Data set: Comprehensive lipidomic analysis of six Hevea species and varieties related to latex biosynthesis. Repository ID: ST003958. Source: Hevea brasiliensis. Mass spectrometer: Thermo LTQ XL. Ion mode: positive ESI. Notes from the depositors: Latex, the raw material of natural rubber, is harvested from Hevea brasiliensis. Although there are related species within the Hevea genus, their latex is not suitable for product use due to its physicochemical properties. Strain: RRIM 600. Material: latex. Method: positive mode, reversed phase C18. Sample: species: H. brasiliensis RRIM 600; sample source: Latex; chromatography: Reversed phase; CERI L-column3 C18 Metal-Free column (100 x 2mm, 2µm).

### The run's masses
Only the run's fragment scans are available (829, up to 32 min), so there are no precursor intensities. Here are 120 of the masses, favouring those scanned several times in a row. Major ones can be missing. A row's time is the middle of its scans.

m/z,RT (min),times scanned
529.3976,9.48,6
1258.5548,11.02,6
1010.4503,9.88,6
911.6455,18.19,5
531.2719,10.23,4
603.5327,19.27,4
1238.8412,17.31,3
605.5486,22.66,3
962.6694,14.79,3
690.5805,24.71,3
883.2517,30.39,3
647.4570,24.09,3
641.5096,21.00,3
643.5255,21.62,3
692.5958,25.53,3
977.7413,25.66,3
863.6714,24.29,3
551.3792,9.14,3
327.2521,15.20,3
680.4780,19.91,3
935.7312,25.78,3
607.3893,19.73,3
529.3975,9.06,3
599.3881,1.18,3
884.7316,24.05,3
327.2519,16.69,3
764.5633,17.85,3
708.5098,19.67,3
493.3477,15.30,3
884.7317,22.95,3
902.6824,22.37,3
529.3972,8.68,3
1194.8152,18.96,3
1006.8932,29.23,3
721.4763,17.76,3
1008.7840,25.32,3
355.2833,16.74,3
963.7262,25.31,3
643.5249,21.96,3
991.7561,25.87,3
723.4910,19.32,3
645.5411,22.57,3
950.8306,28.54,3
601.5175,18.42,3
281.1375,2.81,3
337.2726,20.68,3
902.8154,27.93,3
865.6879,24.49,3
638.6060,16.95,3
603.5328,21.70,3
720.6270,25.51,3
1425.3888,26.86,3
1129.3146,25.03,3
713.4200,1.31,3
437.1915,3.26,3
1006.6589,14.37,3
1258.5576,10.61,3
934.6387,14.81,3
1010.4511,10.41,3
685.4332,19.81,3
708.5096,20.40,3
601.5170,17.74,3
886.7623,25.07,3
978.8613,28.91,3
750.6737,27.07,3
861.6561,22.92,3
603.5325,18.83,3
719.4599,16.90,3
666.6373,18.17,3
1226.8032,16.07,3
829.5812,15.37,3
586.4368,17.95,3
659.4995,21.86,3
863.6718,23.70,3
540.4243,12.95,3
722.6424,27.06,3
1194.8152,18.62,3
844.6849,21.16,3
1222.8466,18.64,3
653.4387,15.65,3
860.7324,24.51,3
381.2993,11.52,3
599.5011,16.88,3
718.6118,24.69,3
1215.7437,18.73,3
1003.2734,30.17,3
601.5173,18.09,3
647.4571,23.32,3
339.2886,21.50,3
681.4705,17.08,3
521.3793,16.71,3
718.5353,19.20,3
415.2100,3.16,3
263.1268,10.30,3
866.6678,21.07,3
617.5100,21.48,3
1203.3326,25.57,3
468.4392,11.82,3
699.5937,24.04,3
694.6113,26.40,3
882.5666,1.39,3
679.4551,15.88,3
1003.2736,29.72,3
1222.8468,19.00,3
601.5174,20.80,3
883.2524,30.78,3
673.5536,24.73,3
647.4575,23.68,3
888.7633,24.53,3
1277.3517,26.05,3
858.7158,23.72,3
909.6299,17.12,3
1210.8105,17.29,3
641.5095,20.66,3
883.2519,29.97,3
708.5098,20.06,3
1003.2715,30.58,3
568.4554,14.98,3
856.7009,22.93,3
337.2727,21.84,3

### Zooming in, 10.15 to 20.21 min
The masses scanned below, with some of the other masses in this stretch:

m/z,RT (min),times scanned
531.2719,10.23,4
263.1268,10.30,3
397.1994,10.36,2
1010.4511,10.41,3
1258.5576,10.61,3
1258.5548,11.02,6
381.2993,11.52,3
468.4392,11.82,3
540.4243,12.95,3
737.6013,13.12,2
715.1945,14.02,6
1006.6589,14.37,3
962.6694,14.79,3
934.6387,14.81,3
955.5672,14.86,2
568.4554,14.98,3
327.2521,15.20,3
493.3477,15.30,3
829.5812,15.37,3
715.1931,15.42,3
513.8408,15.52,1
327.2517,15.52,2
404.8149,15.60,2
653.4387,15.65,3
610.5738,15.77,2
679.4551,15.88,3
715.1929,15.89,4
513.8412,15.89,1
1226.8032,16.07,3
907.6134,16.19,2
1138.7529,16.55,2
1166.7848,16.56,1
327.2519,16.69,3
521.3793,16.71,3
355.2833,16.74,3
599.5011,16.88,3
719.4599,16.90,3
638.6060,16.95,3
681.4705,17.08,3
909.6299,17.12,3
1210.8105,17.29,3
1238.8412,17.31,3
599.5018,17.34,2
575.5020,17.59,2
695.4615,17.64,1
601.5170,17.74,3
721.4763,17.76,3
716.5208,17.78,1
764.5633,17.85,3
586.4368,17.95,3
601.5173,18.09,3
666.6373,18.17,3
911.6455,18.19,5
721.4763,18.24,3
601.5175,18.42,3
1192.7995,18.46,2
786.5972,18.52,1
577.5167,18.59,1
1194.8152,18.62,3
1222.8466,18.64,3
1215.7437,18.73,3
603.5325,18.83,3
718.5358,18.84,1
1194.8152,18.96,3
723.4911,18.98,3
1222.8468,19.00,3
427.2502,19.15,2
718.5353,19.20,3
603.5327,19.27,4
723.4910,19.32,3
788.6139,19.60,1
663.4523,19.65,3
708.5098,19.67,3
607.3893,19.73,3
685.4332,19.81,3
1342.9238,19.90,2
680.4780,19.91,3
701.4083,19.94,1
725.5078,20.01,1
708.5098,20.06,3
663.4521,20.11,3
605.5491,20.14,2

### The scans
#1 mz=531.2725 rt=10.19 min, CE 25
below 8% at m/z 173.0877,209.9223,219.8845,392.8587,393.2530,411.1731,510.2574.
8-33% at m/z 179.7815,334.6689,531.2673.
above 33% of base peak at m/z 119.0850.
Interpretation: Ion formula probably C33H39O6+. This scan alone may not settle the call. Estimated probability 0.78.
Annotated peaks:
  119.0850: C9H11+
  531.2673: C33H39O6+ (precursor)

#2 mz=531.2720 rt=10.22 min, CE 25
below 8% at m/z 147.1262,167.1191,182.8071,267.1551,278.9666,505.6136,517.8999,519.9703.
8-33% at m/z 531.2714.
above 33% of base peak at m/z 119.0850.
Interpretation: Ion formula probably C33H39O6+. This scan alone may not settle the call. Estimated probability 0.78.
Annotated peaks:
  119.0850: C9H11+
  531.2714: C33H39O6+ (precursor)

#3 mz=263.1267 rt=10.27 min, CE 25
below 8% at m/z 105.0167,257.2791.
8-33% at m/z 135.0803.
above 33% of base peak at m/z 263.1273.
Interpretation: Ion formula probably C15H19O4+. This scan alone may not settle the call. Estimated probability 0.89.
Annotated peaks:
  135.0803: C9H11O+
  263.1273: C15H19O4+ (precursor)

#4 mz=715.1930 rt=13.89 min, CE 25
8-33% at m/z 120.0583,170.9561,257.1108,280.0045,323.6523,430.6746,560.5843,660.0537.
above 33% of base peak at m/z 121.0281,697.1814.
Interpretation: Ion C30H32FN8O10S+; neutral C30H31FN8O10S, RDBE 19; structure open.
Annotated peaks:
  120.0583: C3H10N3S+
  697.1814: C30H30FN8O9S+ loss of H2O

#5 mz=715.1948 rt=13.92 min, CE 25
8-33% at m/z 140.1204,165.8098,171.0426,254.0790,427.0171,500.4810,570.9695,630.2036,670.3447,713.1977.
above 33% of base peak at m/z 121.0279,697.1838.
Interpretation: Level 4: C31H36F2N2O13S | [M+H]+.
Annotated peaks:
  697.1838: C31H35F2N2O12S+ loss of H2O

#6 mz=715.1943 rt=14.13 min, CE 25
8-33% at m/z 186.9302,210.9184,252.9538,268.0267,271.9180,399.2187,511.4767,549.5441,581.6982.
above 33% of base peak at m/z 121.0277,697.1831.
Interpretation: Level 4: C32H34BrF3N8O3 | [M+H]+.
Annotated peaks:
  121.0277: C7H5O2+
  186.9302: C2H2BrF2N2O+
  268.0267: C9H4F2N5O3+
  399.2187: C19H29F2N4O3+
  697.1831: C32H33BrF3N8O2+ loss of H2O

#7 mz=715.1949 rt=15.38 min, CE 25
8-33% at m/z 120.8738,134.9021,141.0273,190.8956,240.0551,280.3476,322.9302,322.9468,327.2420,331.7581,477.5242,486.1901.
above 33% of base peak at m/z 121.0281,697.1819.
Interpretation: Best formula C32H34BrF3N8O3 as [M+H]+; not identified further.
Annotated peaks:
  697.1819: C32H33BrF3N8O2+ loss of H2O

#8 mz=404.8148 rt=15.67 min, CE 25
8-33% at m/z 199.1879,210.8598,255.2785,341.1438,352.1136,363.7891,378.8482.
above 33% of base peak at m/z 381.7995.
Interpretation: Likely inorganic or metal-containing ion. Estimated probability 0.65.

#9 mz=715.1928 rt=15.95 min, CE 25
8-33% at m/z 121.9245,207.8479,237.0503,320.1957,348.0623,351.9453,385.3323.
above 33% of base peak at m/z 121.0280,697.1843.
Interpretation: Best formula C32H34BrF3N8O3 as [M+H]+; not identified further.
Annotated peaks:
  320.1957: C17H26N3O3+
  697.1843: C32H33BrF3N8O2+ loss of H2O

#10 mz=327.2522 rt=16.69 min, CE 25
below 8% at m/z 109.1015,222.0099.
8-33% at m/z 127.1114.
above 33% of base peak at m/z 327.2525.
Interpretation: The ion is C19H35O4+. Estimated probability 0.93.
Annotated peaks:
  109.1015: C8H13+
  127.1114: C8H15O+
  327.2525: C19H35O4+ (precursor)

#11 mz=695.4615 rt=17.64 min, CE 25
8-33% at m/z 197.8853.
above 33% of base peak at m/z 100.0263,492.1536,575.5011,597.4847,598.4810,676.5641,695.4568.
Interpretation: Ion formula probably C37H69NaO8P+.

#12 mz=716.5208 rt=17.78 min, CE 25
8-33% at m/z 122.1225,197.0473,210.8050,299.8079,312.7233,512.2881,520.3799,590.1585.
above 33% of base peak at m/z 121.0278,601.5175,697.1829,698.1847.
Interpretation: The ion is C39H75NO8P+. Estimated probability 0.91.
Annotated peaks:
  121.0278: C7H5O2+

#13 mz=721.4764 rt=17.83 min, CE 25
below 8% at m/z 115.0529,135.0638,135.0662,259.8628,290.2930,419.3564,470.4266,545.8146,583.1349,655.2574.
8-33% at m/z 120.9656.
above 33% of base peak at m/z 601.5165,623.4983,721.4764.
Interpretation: Lipid PA 36:3 (C39H71O8P, [M+Na]+); chains and positions are not fixed. Estimated probability 1.00.
Annotated peaks:
  115.0529: C9H7+
  135.0638: C5H11O4+
  623.4983: C39H68NaO4+ loss of H3PO4
  721.4764: C39H71NaO8P+ (precursor)

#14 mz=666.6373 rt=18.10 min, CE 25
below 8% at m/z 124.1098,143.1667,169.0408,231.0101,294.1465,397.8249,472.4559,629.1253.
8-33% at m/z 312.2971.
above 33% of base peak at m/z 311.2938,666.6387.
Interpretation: Ion formula probably C42H84NO4+. This scan alone may not settle the call. Estimated probability 0.87.
Annotated peaks:
  311.2938: C20H39O2+
  666.6387: C42H84NO4+ (precursor)
Possible structures for C42H84NO4 [M]+ (probability):
  dimethylbis[2-(octadecanoyloxy)ethyl]azanium, CCCCCCCCCCCCCCCCCC(=O)OCC[N+](C)(C)CCOC(=O)CCCCCCCCCCCCCCCCC, p=23%
  not listed, p=77%

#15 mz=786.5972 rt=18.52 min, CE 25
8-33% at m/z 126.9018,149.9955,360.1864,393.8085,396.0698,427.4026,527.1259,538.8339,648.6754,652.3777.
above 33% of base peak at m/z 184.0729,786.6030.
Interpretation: [M+H]+ of PC 36:2, C44H84NO8P (rule-based lipid annotation). Sum composition; the individual chains are not resolved.
Annotated peaks:
  184.0729: C5H15NO4P+
  786.6030: C44H85NO8P+ (precursor)

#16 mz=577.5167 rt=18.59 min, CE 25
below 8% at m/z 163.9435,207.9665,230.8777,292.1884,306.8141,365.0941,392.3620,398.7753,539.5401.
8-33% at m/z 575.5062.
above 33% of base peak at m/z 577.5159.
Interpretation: Likely inorganic or metal-containing ion. Estimated probability 0.65.

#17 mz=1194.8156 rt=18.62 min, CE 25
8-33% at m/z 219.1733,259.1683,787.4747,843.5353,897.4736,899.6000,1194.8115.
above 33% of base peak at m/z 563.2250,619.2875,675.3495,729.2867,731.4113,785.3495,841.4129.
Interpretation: C73H108O12, seen as [M+NH4]+; assigned to Antioxidant 1010, CC(C)(C)c1cc(CCC(=O)OCC(COC(=O)CCc2cc(C(C)(C)C)c(O)c(C(C)(C)C)c2)(COC(=O)CCc2cc(C(C)(C)C)c(O)c(C(C)(C)C)c2)COC(=O)CCc2cc(C(C)(C)C)c(O)c(C(C)(C)C)c2)cc(C(C)(C)C)c1O. Estimated probability 0.94.
Annotated peaks:
  219.1733: C15H23O+ (*Cc1cc(C(C)(C)C)c(O)c(C(C)(C)C)c1)
  259.1683: C17H23O2+
  675.3495: C40H51O9+
  729.2867: C41H45O12+
  731.4113: C44H59O9+
  785.3495: C45H53O12+
  787.4747: C48H67O9+
  841.4129: C49H61O12+
  843.5353: C52H75O9+
  897.4736: C53H69O12+
  899.6000: C56H83O9+
  1194.8115: C73H112NO12+ (precursor)

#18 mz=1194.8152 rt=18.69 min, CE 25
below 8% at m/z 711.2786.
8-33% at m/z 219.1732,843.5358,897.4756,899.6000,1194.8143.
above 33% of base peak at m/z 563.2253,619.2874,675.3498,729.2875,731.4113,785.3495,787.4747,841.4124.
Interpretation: C73H108O12, seen as [M+NH4]+; assigned to Antioxidant 1010, CC(C)(C)c1cc(CCC(=O)OCC(COC(=O)CCc2cc(C(C)(C)C)c(O)c(C(C)(C)C)c2)(COC(=O)CCc2cc(C(C)(C)C)c(O)c(C(C)(C)C)c2)COC(=O)CCc2cc(C(C)(C)C)c(O)c(C(C)(C)C)c2)cc(C(C)(C)C)c1O. Estimated probability 0.94.
Annotated peaks:
  219.1732: C15H23O+ (*Cc1cc(C(C)(C)C)c(O)c(C(C)(C)C)c1)
  675.3498: C40H51O9+
  729.2875: C41H45O12+
  731.4113: C44H59O9+
  785.3495: C45H53O12+
  787.4747: C48H67O9+
  841.4124: C49H61O12+
  843.5358: C52H75O9+
  897.4756: C53H69O12+
  899.6000: C56H83O9+
  1194.8143: C73H112NO12+ (precursor)

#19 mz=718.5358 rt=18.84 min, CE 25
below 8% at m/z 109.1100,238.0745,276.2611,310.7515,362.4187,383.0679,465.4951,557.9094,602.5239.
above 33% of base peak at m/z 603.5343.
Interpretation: Ion formula probably C39H77NO8P+.

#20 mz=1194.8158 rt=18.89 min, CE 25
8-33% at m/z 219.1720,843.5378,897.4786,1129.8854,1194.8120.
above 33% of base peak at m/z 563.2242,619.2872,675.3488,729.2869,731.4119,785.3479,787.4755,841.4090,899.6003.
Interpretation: C73H108O12, seen as [M+NH4]+; assigned to Antioxidant 1010, CC(C)(C)c1cc(CCC(=O)OCC(COC(=O)CCc2cc(C(C)(C)C)c(O)c(C(C)(C)C)c2)(COC(=O)CCc2cc(C(C)(C)C)c(O)c(C(C)(C)C)c2)COC(=O)CCc2cc(C(C)(C)C)c(O)c(C(C)(C)C)c2)cc(C(C)(C)C)c1O. Estimated probability 0.93.
Annotated peaks:
  675.3488: C40H51O9+
  729.2869: C41H45O12+
  731.4119: C44H59O9+
  785.3479: C45H53O12+
  787.4755: C48H67O9+
  841.4090: C49H61O12+
  843.5378: C52H75O9+
  899.6003: C56H83O9+
  1194.8120: C73H112NO12+ (precursor)

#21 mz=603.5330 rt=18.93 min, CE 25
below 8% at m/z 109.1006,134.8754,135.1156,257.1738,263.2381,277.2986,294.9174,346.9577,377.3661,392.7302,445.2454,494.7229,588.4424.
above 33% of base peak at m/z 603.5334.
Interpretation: Ion formula probably C39H71O4+.

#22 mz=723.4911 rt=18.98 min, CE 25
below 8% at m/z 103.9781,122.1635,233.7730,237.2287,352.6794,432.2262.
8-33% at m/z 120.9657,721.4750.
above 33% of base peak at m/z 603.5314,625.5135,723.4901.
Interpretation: Ion C39H73NaO8P+, likely [M+Na]+ of C39H73O8P; structure open. Estimated probability 0.94. Likely class: Glycerophospholipids.
Annotated peaks:
  625.5135: C39H70NaO4+ loss of H3PO4
  723.4901: C39H73NaO8P+ (precursor)

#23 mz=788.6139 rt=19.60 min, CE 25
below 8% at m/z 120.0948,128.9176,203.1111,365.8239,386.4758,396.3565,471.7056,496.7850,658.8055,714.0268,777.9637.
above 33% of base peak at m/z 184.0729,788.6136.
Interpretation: Lipid: PC 36:1 (C44H86NO8P, [M+H]+).
Annotated peaks:
  184.0729: C5H15NO4P+
  788.6136: C44H87NO8P+ (precursor)

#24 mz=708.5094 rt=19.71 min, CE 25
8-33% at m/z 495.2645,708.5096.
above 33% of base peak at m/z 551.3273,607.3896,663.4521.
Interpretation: Formula candidates: C44H71NO4P+ 0.10.

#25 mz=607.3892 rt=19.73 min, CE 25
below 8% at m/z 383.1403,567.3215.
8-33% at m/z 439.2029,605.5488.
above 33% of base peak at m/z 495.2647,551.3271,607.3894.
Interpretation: Ion C38H56O4P+, likely [M+H]+ of C38H55O4P; structure open. Estimated probability 0.86.
Annotated peaks:
  495.2647: C30H40O4P+
  551.3271: C34H48O4P+ loss of C4H8
  607.3894: C38H56O4P+ (precursor)
Possible structures for C38H55O4P [M+H]+ (probability):
  CC(C)(C)c1ccc(OP(=O)(Oc2ccc(C(C)(C)C)cc2C(C)(C)C)Oc2ccc(C(C)(C)C)cc2C(C)(C)C)cc1 (in silico), p=16%
  (2-tert-butylphenyl) bis(2,4-ditert-butylphenyl) phosphate, CC(C)(C)c1ccc(OP(=O)(Oc2ccccc2C(C)(C)C)Oc2ccc(C(C)(C)C)cc2C(C)(C)C)c(C(C)(C)C)c1, p=4%
  not listed, p=80%

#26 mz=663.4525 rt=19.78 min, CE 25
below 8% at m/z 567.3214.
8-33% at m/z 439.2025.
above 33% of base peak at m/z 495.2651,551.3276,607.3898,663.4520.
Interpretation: The ion is C42H64O4P+.

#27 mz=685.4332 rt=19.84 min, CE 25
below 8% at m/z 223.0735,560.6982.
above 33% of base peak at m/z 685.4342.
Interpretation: Ion formula probably C42H63NaO4P+. This ion alone may not settle the call.

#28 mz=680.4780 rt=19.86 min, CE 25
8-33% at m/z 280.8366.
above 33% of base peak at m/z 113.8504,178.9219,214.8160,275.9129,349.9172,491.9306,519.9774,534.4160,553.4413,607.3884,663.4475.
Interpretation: Ion formula probably C42H67NO4P+. This scan alone may not settle the call. Much of the strong signal is not assigned to this ion.

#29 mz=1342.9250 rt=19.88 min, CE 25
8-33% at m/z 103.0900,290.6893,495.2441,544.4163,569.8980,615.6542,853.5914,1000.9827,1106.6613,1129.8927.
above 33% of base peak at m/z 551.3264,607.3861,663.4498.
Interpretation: Ion formula probably C84H130NO8P2+. This ion alone may not settle the call. Much of the strong signal is not assigned to this ion.

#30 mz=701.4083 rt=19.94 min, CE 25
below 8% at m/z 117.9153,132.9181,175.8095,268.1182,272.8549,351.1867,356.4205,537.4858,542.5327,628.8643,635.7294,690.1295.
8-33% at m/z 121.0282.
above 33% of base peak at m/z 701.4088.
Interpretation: Ion formula probably C42H63KO4P+. This ion alone may not settle the call.

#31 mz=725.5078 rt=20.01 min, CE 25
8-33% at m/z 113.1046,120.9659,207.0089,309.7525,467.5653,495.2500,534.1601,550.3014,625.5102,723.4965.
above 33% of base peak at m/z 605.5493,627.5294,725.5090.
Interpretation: Lipid PA 36:1 (C39H75O8P, [M+Na]+); chains and positions are not fixed.

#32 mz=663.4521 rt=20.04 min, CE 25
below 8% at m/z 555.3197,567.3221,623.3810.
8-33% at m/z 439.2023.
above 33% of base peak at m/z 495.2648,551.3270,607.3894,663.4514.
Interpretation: [M+H]+, C42H63O4P, CC(C)(C)c1ccc(OP(=O)(Oc2ccc(C(C)(C)C)cc2C(C)(C)C)Oc2ccc(C(C)(C)C)cc2C(C)(C)C)c(C(C)(C)C)c1, Tris(2,4-di-tert-butylphenyl)phosphate [level 2].
Annotated peaks:
  439.2023: C26H32O4P+
  495.2648: C30H40O4P+
  551.3270: C34H48O4P+
  607.3894: C38H56O4P+ loss of C4H8
  663.4514: C42H64O4P+ (precursor)

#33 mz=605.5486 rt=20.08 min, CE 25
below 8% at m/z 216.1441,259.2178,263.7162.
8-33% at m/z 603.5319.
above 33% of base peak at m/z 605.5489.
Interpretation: Ion formula probably C39H73O4+.

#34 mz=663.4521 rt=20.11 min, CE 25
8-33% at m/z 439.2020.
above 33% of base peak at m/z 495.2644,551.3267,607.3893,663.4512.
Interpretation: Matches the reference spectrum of Tris(2,4-di-tert-butylphenyl)phosphate. Formula C42H63O4P, ion [M+H]+, structure CC(C)(C)c1ccc(OP(=O)(Oc2ccc(C(C)(C)C)cc2C(C)(C)C)Oc2ccc(C(C)(C)C)cc2C(C)(C)C)c(C(C)(C)C)c1.
Annotated peaks:
  439.2020: C26H32O4P+
  495.2644: C30H40O4P+
  551.3267: C34H48O4P+
  607.3893: C38H56O4P+ loss of C4H8
  663.4512: C42H64O4P+ (precursor)

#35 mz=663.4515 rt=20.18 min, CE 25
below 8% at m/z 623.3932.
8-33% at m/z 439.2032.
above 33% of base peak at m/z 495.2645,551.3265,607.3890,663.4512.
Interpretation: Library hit: Tris(2,4-di-tert-butylphenyl)phosphate; C42H63O4P; [M+H]+; CC(C)(C)c1ccc(OP(=O)(Oc2ccc(C(C)(C)C)cc2C(C)(C)C)Oc2ccc(C(C)(C)C)cc2C(C)(C)C)c(C(C)(C)C)c1.
Annotated peaks:
  495.2645: C30H40O4P+
  551.3265: C34H48O4P+
  607.3890: C38H56O4P+ loss of C4H8
  663.4512: C42H64O4P+ (precursor)

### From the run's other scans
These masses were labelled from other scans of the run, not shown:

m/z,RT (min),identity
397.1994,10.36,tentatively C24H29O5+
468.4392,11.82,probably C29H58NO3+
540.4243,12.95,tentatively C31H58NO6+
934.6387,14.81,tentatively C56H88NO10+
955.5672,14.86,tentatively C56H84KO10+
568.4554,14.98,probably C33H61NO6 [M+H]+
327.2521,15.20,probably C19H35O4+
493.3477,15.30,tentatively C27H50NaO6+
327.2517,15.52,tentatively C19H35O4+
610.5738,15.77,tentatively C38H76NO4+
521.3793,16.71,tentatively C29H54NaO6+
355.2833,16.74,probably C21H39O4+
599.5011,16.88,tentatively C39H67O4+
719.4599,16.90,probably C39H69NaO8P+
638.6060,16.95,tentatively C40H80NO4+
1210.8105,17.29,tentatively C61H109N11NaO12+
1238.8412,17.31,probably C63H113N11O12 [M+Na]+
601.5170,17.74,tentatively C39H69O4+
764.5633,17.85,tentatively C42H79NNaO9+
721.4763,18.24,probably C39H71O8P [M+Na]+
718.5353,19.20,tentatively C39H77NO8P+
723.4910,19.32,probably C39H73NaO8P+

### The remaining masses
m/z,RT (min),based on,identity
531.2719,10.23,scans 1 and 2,tentatively C33H39O6+
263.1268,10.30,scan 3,tentatively C15H19O4+
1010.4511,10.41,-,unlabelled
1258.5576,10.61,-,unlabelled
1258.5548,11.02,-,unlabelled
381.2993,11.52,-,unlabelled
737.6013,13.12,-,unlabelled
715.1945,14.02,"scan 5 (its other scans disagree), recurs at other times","probably C31H36F2N2O13S [M+H]+ (perhaps background, or a peak's tail)"
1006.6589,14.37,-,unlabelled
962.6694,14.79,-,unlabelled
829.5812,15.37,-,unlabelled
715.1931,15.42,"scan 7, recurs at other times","probably C32H34BrF3N8O3 [M+H]+ (perhaps background, or a peak's tail)"
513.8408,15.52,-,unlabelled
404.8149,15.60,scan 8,probably an inorganic or metal-containing ion
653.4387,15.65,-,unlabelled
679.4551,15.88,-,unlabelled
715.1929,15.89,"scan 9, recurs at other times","probably C32H34BrF3N8O3 [M+H]+ (perhaps background, or a peak's tail)"
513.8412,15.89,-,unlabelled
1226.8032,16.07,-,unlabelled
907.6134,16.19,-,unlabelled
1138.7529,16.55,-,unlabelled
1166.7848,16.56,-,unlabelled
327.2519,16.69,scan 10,C19H35O4+
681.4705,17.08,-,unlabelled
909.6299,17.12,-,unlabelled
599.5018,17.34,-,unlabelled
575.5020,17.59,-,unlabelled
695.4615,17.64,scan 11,tentatively C37H69NaO8P+
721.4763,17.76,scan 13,"PA 36:3, C39H71O8P [M+Na]+"
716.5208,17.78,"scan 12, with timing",probably [M+NH4]+ of the molecule that gives 721.4763 (PA 36:3)
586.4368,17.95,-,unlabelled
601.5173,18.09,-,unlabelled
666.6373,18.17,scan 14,tentatively C42H84NO4+
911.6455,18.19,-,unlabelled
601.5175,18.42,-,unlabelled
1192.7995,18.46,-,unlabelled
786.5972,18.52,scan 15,"PC 36:2, C44H84NO8P [M+H]+"
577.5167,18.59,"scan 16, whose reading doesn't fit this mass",unlabelled
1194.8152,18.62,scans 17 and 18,"Antioxidant 1010, C73H108O12 [M+NH4]+, usually a lab contaminant"
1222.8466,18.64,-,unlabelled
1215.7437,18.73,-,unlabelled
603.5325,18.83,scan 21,tentatively C39H71O4+
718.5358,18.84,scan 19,tentatively C39H77NO8P+
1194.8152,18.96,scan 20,"Antioxidant 1010, C73H108O12 [M+NH4]+, usually a lab contaminant"
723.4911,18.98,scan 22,probably C39H73O8P [M+Na]+
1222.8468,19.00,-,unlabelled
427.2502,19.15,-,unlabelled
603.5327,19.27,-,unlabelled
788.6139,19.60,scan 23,"PC 36:1, C44H86NO8P [M+H]+"
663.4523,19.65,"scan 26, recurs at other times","probably C42H64O4P+ (perhaps background, or a peak's tail)"
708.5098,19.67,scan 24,unlabelled
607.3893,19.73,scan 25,probably C38H55O4P [M+H]+
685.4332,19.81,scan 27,tentatively C42H63NaO4P+
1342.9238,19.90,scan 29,tentatively C84H130NO8P2+ (the spectrum may be mixed)
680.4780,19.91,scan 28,tentatively C42H67NO4P+ (the spectrum may be mixed)
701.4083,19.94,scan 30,tentatively C42H63KO4P+
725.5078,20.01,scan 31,"likely PA 36:1, C39H75O8P [M+Na]+"
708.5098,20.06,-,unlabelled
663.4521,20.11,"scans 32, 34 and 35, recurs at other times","putatively Tris(2,4-di-tert-butylphenyl)phosphate, C42H63O4P [M+H]+, usually a lab contaminant (perhaps background, or a peak's tail)"
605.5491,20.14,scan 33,tentatively C39H73O4+

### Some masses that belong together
- At 17.76 min, 2 masses probably come from one molecule, PA 36:3 (C39H71O8P): 721.4763 [M+Na]+ and 716.5208 [M+NH4]+.